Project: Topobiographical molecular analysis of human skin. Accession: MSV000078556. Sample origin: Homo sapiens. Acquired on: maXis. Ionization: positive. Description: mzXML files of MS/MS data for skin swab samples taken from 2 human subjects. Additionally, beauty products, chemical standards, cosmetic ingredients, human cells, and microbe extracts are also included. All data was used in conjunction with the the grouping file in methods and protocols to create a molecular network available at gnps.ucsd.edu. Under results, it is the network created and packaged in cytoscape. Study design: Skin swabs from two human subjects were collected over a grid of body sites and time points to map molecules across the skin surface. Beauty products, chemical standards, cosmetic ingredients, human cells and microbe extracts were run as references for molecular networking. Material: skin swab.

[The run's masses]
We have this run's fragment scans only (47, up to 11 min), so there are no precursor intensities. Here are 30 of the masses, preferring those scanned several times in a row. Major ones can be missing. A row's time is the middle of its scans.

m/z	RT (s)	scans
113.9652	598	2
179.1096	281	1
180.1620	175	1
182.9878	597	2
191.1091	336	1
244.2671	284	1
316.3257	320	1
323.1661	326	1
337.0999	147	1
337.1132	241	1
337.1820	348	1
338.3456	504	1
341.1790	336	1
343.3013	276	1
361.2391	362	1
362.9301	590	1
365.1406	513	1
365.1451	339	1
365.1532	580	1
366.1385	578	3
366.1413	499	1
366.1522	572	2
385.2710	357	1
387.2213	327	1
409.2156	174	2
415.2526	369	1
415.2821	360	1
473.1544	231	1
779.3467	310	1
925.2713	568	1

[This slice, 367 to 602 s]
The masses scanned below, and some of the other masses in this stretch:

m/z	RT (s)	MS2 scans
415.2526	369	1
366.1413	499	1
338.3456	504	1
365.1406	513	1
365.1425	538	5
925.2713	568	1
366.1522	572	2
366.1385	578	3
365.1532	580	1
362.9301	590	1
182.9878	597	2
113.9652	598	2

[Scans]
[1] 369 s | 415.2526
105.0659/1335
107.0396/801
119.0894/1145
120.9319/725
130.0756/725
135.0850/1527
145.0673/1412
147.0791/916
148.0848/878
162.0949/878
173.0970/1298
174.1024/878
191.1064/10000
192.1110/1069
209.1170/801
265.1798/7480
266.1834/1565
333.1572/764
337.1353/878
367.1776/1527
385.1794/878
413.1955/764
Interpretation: Tentatively CCCCOCC(O)COc1ccc(C(C)(C)c2ccc(OCC3CO3)cc2)cc1 (C25H34O5, [M+H]+).
Ranked candidates for C25H34O5 [M+H]+: 0.68 CCCCOCC(O)COc1ccc(C(C)(C)c2ccc(OCC3CO3)cc2)cc1; 0.32 something else
Peak assignments: 265.1798 C16H25O3+; 209.1170 C12H17O3+; 191.1064 C12H15O2+; 173.0970 C12H13O+; 147.0791 C10H11O+

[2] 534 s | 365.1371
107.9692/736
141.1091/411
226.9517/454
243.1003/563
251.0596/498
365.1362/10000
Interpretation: Tentative composition C20H22NaO5+. This scan alone may not settle the call.

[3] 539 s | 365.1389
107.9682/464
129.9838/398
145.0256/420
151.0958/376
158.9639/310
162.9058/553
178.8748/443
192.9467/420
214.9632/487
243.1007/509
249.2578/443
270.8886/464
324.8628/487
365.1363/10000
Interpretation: Tentative composition C20H22NaO5+. This scan alone may not settle the call.

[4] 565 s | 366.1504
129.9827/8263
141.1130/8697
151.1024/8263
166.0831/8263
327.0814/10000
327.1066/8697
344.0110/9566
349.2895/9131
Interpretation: Tentative composition C16H25NNaO7+. Another ion of the same compound would help confirm this.

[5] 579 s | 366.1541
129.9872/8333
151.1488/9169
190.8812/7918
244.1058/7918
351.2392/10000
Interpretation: Tentative composition C16H25NNaO7+. Another ion of the same compound would help confirm this.
Peak assignments: 151.1488 C11H19+

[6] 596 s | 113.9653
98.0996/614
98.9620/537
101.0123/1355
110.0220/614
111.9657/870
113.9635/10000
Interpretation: Likely inorganic or metal-containing ion. This scan alone may not settle the call.

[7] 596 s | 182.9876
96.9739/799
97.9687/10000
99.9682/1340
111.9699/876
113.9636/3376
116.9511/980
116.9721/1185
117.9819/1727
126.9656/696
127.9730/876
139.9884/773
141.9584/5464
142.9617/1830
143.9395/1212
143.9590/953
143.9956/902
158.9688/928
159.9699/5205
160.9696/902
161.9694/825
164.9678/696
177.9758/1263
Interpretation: Likely inorganic or metal-containing ion. This scan alone may not settle the call.

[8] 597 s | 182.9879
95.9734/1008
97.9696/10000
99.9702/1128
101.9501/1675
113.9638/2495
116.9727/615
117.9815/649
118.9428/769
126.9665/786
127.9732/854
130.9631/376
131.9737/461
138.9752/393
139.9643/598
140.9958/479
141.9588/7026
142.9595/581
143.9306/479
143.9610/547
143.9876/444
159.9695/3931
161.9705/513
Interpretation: Likely inorganic or metal-containing ion.

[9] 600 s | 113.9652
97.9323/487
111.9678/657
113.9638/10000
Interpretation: Likely inorganic or metal-containing ion. This scan alone may not settle the call.

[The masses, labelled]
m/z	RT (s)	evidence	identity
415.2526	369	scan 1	tentatively CCCCOCC(O)COc1ccc(C(C)(C)c2ccc(OCC3CO3)cc2)cc1, C25H34O5 [M+H]+
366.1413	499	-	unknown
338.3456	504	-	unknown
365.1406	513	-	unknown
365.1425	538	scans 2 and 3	tentatively C20H22NaO5+
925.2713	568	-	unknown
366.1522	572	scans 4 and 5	tentatively C16H25NNaO7+
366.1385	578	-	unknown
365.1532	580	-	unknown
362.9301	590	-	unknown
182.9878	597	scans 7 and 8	probably an inorganic or metal-containing ion
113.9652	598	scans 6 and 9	probably an inorganic or metal-containing ion